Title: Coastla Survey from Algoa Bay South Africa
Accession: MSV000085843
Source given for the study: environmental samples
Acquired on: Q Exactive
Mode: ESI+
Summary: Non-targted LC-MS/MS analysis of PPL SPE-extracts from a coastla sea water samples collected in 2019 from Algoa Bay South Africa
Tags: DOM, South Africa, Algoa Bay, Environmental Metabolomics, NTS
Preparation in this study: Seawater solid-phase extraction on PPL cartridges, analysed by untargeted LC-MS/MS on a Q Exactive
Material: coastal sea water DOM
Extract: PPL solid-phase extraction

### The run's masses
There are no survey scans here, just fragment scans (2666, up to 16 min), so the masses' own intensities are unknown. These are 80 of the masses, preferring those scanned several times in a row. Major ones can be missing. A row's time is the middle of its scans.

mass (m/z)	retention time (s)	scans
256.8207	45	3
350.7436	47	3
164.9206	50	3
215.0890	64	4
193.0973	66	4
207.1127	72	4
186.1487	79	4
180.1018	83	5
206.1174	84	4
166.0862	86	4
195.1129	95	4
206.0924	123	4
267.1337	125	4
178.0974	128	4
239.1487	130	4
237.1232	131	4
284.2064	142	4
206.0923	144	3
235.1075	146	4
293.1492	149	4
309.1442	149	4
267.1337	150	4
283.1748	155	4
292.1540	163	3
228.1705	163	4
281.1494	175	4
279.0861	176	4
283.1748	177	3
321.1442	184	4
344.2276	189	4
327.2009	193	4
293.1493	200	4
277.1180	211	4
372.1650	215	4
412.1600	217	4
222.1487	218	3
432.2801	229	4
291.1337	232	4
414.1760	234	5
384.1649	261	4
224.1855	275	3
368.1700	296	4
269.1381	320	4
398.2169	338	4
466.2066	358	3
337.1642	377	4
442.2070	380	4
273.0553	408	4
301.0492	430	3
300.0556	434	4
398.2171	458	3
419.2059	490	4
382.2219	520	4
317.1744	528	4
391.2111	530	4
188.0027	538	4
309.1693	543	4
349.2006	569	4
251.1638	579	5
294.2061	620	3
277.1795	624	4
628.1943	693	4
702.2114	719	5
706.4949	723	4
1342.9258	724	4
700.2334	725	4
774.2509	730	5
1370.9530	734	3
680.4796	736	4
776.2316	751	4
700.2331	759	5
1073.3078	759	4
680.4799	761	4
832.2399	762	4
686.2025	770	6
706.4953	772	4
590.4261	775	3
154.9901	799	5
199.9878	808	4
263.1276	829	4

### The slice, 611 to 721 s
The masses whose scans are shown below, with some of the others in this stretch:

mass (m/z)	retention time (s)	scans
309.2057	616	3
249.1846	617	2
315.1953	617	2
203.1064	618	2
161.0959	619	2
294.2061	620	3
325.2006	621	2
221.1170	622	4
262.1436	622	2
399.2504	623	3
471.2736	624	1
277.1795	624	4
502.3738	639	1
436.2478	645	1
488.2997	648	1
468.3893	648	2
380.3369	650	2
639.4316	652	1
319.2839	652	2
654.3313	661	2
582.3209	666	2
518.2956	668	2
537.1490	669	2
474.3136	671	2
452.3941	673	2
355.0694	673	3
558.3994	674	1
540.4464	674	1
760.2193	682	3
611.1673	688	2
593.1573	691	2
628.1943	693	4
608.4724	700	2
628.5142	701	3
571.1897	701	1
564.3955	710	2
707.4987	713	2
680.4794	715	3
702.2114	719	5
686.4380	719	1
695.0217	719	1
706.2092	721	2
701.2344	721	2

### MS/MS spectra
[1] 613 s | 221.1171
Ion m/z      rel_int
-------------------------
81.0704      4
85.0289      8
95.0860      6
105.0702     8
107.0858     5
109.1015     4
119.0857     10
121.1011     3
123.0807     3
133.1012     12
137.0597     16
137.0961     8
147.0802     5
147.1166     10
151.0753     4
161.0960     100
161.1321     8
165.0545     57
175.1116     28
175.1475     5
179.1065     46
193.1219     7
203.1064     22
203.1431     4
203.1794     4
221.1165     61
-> Ion formula C13H17O3+; adduct and structure open. Confidence 1.00.
Fragment ions:
221.1165 C13H17O3+ precursor
203.1064 C13H15O2+ (loss of H2O)
193.1219 C12H17O2+ (loss of CO)
179.1065 C11H15O2+ (loss of C2H2O)
175.1116 C12H15O+ (loss of CH2O2)
165.0545 C9H9O3+ (loss of C4H8)
147.1166 C11H15+ (loss of C2H2O3)
147.0802 C10H11O+ (loss of C3H6O2)
137.0961 C9H13O+ (loss of C4H4O2)
137.0597 C8H9O2+ (loss of C5H8O)
119.0857 C9H11+ (loss of C4H6O3)
109.1015 C8H13+ (loss of C5H4O3)
107.0858 C8H11+ (loss of C5H6O3)
105.0702 C8H9+ (loss of C5H8O3)
95.0860 C7H11+ (loss of C6H6O3)
85.0289 C4H5O2+ (loss of C9H12O)
81.0704 C6H9+ (loss of C7H8O3)

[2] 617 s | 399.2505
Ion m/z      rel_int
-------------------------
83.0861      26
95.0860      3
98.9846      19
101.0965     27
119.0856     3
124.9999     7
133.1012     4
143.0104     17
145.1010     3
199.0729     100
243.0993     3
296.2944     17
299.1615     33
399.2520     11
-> Tentative: Tri(butoxyethyl)phosphate (C18H39O7P, [M+H]+), CCCCOCCOP(=O)(OCCOCCCC)OCCOCCCC, or a close isomer.
Fragment ions:
399.2520 C18H40O7P+ precursor
299.1615 C12H28O6P+ (loss of C6H12O)
243.0993 C8H20O6P+ (loss of C10H20O)
199.0729 C6H16O5P+
143.0104 C2H8O5P+
124.9999 C2H6O4P+
101.0965 C6H13O+
98.9846 H4O4P+
83.0861 C6H11+

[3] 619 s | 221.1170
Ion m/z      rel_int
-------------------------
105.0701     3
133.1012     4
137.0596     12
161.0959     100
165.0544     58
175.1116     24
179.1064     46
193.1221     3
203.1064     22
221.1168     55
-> Ion formula C13H17O3+; adduct and structure open. Confidence 1.00.
Fragment ions:
221.1168 C13H17O3+ precursor
203.1064 C13H15O2+ (loss of H2O)
179.1064 C11H15O2+ (loss of C2H2O)
175.1116 C12H15O+ (loss of CH2O2)
165.0544 C9H9O3+ (loss of C4H8)
137.0596 C8H9O2+ (loss of C5H8O)

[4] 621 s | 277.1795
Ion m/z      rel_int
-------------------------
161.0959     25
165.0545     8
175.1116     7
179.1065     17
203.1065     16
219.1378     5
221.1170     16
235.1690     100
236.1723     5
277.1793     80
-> Ion formula C17H25O3+; adduct and structure open. Confidence 1.00.
Fragment ions:
277.1793 C17H25O3+ precursor
235.1690 C15H23O2+ (loss of C2H2O)
221.1170 C13H17O3+ (loss of C4H8)
219.1378 C14H19O2+ (loss of C3H6O)
203.1065 C13H15O2+ (loss of C4H10O)
179.1065 C11H15O2+ (loss of C6H10O)
175.1116 C12H15O+ (loss of C5H10O2)
165.0545 C9H9O3+ (loss of C8H16)

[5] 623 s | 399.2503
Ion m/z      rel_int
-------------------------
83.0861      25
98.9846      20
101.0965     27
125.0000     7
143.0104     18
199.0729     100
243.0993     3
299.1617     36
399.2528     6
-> Level 2: Tri(butoxyethyl)phosphate | C18H39O7P | [M+H]+ | CCCCOCCOP(=O)(OCCOCCCC)OCCOCCCC.
Fragment ions:
399.2528 C18H40O7P+ precursor
299.1617 C12H28O6P+ (piece *OP(=O)(OCCOCCCC)OCCOCCCC)
243.0993 C8H20O6P+ (loss of C10H20O)
199.0729 C6H16O5P+
143.0104 C2H8O5P+
125.0000 C2H6O4P+
101.0965 C6H13O+ (piece *CCOCCCC)
98.9846 H4O4P+
83.0861 C6H11+

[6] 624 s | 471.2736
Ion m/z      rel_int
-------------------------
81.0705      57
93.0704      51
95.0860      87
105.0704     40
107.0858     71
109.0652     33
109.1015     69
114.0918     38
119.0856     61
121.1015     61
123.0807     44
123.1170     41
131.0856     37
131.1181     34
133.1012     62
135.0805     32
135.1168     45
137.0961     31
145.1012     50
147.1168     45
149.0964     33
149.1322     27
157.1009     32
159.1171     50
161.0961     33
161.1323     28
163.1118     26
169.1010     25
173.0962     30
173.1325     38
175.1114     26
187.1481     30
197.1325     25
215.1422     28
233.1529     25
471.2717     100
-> Ion formula C28H39O6+; adduct and structure open. Confidence 0.99.
Fragment ions:
471.2717 C28H39O6+ precursor
233.1529 C15H21O2+
215.1422 C15H19O+
197.1325 C15H17+
187.1481 C14H19+
175.1114 C12H15O+
173.1325 C13H17+
169.1010 C13H13+
163.1118 C11H15O+
161.1323 C12H17+
159.1171 C12H15+
157.1009 C12H13+
149.1322 C11H17+
149.0964 C10H13O+
147.1168 C11H15+
137.0961 C9H13O+
135.1168 C10H15+
131.0856 C10H11+
123.1170 C9H15+
119.0856 C9H11+
109.1015 C8H13+
109.0652 C7H9O+
107.0858 C8H11+
105.0704 C8H9+
95.0860 C7H11+
93.0704 C7H9+
81.0705 C6H9+

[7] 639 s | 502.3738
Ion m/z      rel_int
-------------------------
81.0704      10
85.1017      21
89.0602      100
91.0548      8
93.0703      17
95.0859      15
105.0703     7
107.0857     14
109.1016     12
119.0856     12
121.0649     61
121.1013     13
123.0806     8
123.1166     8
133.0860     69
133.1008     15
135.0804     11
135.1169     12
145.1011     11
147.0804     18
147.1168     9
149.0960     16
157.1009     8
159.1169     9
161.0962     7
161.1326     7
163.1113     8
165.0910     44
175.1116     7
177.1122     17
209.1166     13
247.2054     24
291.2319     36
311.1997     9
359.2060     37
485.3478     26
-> Ion formula C27H52NO7+; adduct and structure open. Confidence 1.00.
Fragment ions:
485.3478 C27H49O7+ (loss of NH3)
359.2060 C18H31O7+ (loss of C9H21N)
247.2054 C17H27O+
209.1166 C12H17O3+
175.1116 C12H15O+
165.0910 C10H13O2+
163.1113 C11H15O+
161.1326 C12H17+
159.1169 C12H15+
157.1009 C12H13+
149.0960 C10H13O+
147.1168 C11H15+
147.0804 C10H11O+
135.1169 C10H15+
123.1166 C9H15+
121.0649 C8H9O+
119.0856 C9H11+
109.1016 C8H13+
107.0857 C8H11+
105.0703 C8H9+
95.0859 C7H11+
93.0703 C7H9+
91.0548 C7H7+
85.1017 C6H13+
81.0704 C6H9+

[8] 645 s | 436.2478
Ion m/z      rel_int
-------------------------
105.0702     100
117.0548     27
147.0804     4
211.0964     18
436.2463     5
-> Ion formula C27H34NO4+; adduct and structure open. Confidence 0.96.
Fragment ions:
436.2463 C27H34NO4+ precursor
211.0964 C11H15O4+
147.0804 C10H11O+
117.0548 C5H9O3+
105.0702 C8H9+

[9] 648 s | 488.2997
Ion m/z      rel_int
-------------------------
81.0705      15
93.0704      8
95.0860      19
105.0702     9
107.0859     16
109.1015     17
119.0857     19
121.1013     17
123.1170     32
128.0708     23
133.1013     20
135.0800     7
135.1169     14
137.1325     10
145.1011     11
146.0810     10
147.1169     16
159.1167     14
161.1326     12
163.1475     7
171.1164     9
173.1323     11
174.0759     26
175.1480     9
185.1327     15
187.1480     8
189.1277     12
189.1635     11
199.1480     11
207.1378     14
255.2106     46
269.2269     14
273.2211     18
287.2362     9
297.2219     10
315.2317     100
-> Ion formula C28H42NO6+; adduct and structure open. Confidence 0.94.
Fragment ions:
315.2317 C21H31O2+ (loss of C7H11NO4)
297.2219 C21H29O+ (loss of C7H13NO5)
287.2362 C20H31O+
273.2211 C19H29O+
269.2269 C20H29+
255.2106 C19H27+
207.1378 C13H19O2+
199.1480 C15H19+
189.1635 C14H21+
189.1277 C13H17O+
187.1480 C14H19+
185.1327 C14H17+
175.1480 C13H19+
174.0759 C7H12NO4+
173.1323 C13H17+
171.1164 C13H15+
163.1475 C12H19+
161.1326 C12H17+
159.1167 C12H15+
147.1169 C11H15+
146.0810 C6H12NO3+
137.1325 C10H17+
135.1169 C10H15+
128.0708 C6H10NO2+
123.1170 C9H15+
119.0857 C9H11+
109.1015 C8H13+
107.0859 C8H11+
105.0702 C8H9+
95.0860 C7H11+
93.0704 C7H9+
81.0705 C6H9+

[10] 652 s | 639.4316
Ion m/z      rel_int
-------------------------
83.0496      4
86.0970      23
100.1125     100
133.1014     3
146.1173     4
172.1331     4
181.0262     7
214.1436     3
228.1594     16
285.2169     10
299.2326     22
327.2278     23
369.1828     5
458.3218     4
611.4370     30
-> Likely formula C33H58N4O8 ([M+H]+, ion C33H59N4O8+). Confidence 0.98.
Fragment ions:
611.4370 C32H59N4O7+ (loss of CO)
458.3218 C23H44N3O6+ (loss of C10H15NO2)
327.2278 C17H31N2O4+
299.2326 C16H31N2O3+
285.2169 C15H29N2O3+
228.1594 C12H22NO3+
100.1125 C6H14N+
86.0970 C5H12N+

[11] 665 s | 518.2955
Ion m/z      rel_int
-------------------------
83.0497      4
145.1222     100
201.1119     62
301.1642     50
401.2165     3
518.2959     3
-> Tentative composition C25H44NO10+. Confidence 0.65.
Possible structures for C25H40O10 [M+NH4]+ (probability):
CC(C)C1OC(=O)C(C(C)C)OC(=O)C(C(C)C)OC(=O)C(C(C)C)OC(=O)C(C(C)C)OC1=O (in silico) 0.16
other 0.84
Fragment ions:
518.2959 C25H44NO10+ precursor
301.1642 C15H25O6+
201.1119 C10H17O4+
145.1222 C8H17O2+

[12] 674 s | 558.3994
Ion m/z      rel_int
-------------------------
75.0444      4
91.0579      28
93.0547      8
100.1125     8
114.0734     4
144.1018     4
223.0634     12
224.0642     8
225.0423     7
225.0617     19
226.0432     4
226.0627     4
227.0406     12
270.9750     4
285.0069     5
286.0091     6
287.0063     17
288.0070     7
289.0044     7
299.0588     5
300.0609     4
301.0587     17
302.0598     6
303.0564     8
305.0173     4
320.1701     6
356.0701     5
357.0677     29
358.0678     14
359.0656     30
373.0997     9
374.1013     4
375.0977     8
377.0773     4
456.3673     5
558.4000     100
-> Fragments with one fitting formula: 144.1018 C7H14NO2+, 100.1125 C6H14N+, 93.0547 C3H9O3+, 75.0444 C3H7O2+. No formula scored well. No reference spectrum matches.

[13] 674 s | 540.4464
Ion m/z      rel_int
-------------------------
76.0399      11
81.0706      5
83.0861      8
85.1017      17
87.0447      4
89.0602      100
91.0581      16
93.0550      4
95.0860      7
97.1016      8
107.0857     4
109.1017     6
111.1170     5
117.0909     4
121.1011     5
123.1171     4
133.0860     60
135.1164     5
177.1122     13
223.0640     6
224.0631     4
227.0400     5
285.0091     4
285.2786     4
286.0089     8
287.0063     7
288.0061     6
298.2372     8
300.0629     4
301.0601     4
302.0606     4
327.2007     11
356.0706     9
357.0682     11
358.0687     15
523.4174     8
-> Likely formula C28H58O8 ([M+NH4]+, ion C28H62NO8+). Confidence 0.94.
Fragment ions:
327.2007 C14H31O8+
285.2786 C18H37O2+
135.1164 C10H15+
117.0909 C6H13O2+
111.1170 C8H15+
109.1017 C8H13+
97.1016 C7H13+
95.0860 C7H11+
93.0550 C3H9O3+
87.0447 C4H7O2+
85.1017 C6H13+
83.0861 C6H11+
81.0706 C6H9+

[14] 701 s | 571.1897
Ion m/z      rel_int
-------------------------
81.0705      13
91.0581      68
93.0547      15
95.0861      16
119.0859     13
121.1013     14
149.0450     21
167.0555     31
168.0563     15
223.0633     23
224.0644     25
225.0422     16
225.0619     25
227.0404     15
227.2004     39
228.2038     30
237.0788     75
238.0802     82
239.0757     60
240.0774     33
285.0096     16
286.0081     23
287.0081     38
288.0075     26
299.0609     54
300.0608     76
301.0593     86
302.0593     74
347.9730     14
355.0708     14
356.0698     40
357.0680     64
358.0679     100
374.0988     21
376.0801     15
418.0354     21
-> Fragments with one fitting formula: 119.0859 C9H11+, 95.0861 C7H11+, 93.0547 C3H9O3+. No formula scored well. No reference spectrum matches.

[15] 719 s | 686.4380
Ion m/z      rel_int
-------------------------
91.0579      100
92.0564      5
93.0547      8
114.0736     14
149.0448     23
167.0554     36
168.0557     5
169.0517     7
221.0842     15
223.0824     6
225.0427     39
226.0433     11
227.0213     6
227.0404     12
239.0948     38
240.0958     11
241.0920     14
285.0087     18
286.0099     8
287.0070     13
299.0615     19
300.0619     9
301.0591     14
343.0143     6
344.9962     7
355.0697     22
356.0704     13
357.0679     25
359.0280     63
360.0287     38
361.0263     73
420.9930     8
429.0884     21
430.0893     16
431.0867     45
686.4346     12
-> Fragments with one fitting formula: 168.0557 C10H6N3+, 149.0448 C5H9O5+, 93.0547 C3H9O3+. No formula scored well. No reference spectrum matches.

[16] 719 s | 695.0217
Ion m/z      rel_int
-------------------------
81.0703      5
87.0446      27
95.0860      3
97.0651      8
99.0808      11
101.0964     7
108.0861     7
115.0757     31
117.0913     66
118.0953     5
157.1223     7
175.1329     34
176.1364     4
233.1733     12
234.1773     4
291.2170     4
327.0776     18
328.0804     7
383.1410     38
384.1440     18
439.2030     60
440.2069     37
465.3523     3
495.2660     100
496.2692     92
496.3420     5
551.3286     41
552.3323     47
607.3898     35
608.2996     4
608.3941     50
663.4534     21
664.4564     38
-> Fragments with one fitting formula: 157.1223 C9H17O2+, 117.0913 C6H13O2+, 115.0757 C6H11O2+, 101.0964 C6H13O+, 99.0808 C6H11O+, 97.0651 C6H9O+, 81.0703 C6H9+. No formula scored well. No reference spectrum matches.

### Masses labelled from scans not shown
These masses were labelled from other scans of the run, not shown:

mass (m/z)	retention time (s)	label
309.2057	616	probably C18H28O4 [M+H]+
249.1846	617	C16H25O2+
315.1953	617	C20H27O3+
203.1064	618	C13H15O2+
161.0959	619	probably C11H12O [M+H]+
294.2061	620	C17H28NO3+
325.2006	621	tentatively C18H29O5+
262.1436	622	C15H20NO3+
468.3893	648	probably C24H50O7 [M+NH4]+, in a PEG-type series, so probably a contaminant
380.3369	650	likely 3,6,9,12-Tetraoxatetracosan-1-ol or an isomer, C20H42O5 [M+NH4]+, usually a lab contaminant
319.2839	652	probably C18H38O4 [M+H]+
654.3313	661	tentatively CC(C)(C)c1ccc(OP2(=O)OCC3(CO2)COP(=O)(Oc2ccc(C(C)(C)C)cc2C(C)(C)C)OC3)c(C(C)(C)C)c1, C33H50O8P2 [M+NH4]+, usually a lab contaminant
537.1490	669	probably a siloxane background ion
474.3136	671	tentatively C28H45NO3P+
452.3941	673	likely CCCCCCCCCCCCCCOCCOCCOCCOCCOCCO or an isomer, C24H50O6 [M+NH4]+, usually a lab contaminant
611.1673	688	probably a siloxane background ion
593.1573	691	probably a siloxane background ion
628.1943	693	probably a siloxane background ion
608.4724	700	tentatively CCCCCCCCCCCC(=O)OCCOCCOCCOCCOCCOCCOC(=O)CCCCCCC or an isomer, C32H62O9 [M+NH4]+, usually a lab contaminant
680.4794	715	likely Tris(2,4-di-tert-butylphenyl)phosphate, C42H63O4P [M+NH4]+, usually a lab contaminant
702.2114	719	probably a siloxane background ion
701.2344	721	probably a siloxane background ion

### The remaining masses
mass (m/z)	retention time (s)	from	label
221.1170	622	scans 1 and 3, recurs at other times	C13H17O3+ (perhaps background, or a peak's tail)
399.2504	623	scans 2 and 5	putatively Tri(butoxyethyl)phosphate, C18H39O7P [M+H]+, usually a lab contaminant
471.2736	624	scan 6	C28H39O6+
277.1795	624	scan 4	C17H25O3+
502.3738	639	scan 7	C27H52NO7+
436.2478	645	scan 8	C27H34NO4+
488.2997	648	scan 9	C28H42NO6+
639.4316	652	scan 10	probably C33H58N4O8 [M+H]+
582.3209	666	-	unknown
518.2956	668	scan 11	tentatively C25H44NO10+
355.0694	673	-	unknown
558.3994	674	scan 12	unknown
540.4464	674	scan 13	probably C28H58O8 [M+NH4]+, in a PEG-type series, so probably a contaminant
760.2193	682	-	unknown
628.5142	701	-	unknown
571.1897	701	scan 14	unknown
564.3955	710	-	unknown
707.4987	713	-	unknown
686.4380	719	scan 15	unknown
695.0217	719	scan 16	unknown
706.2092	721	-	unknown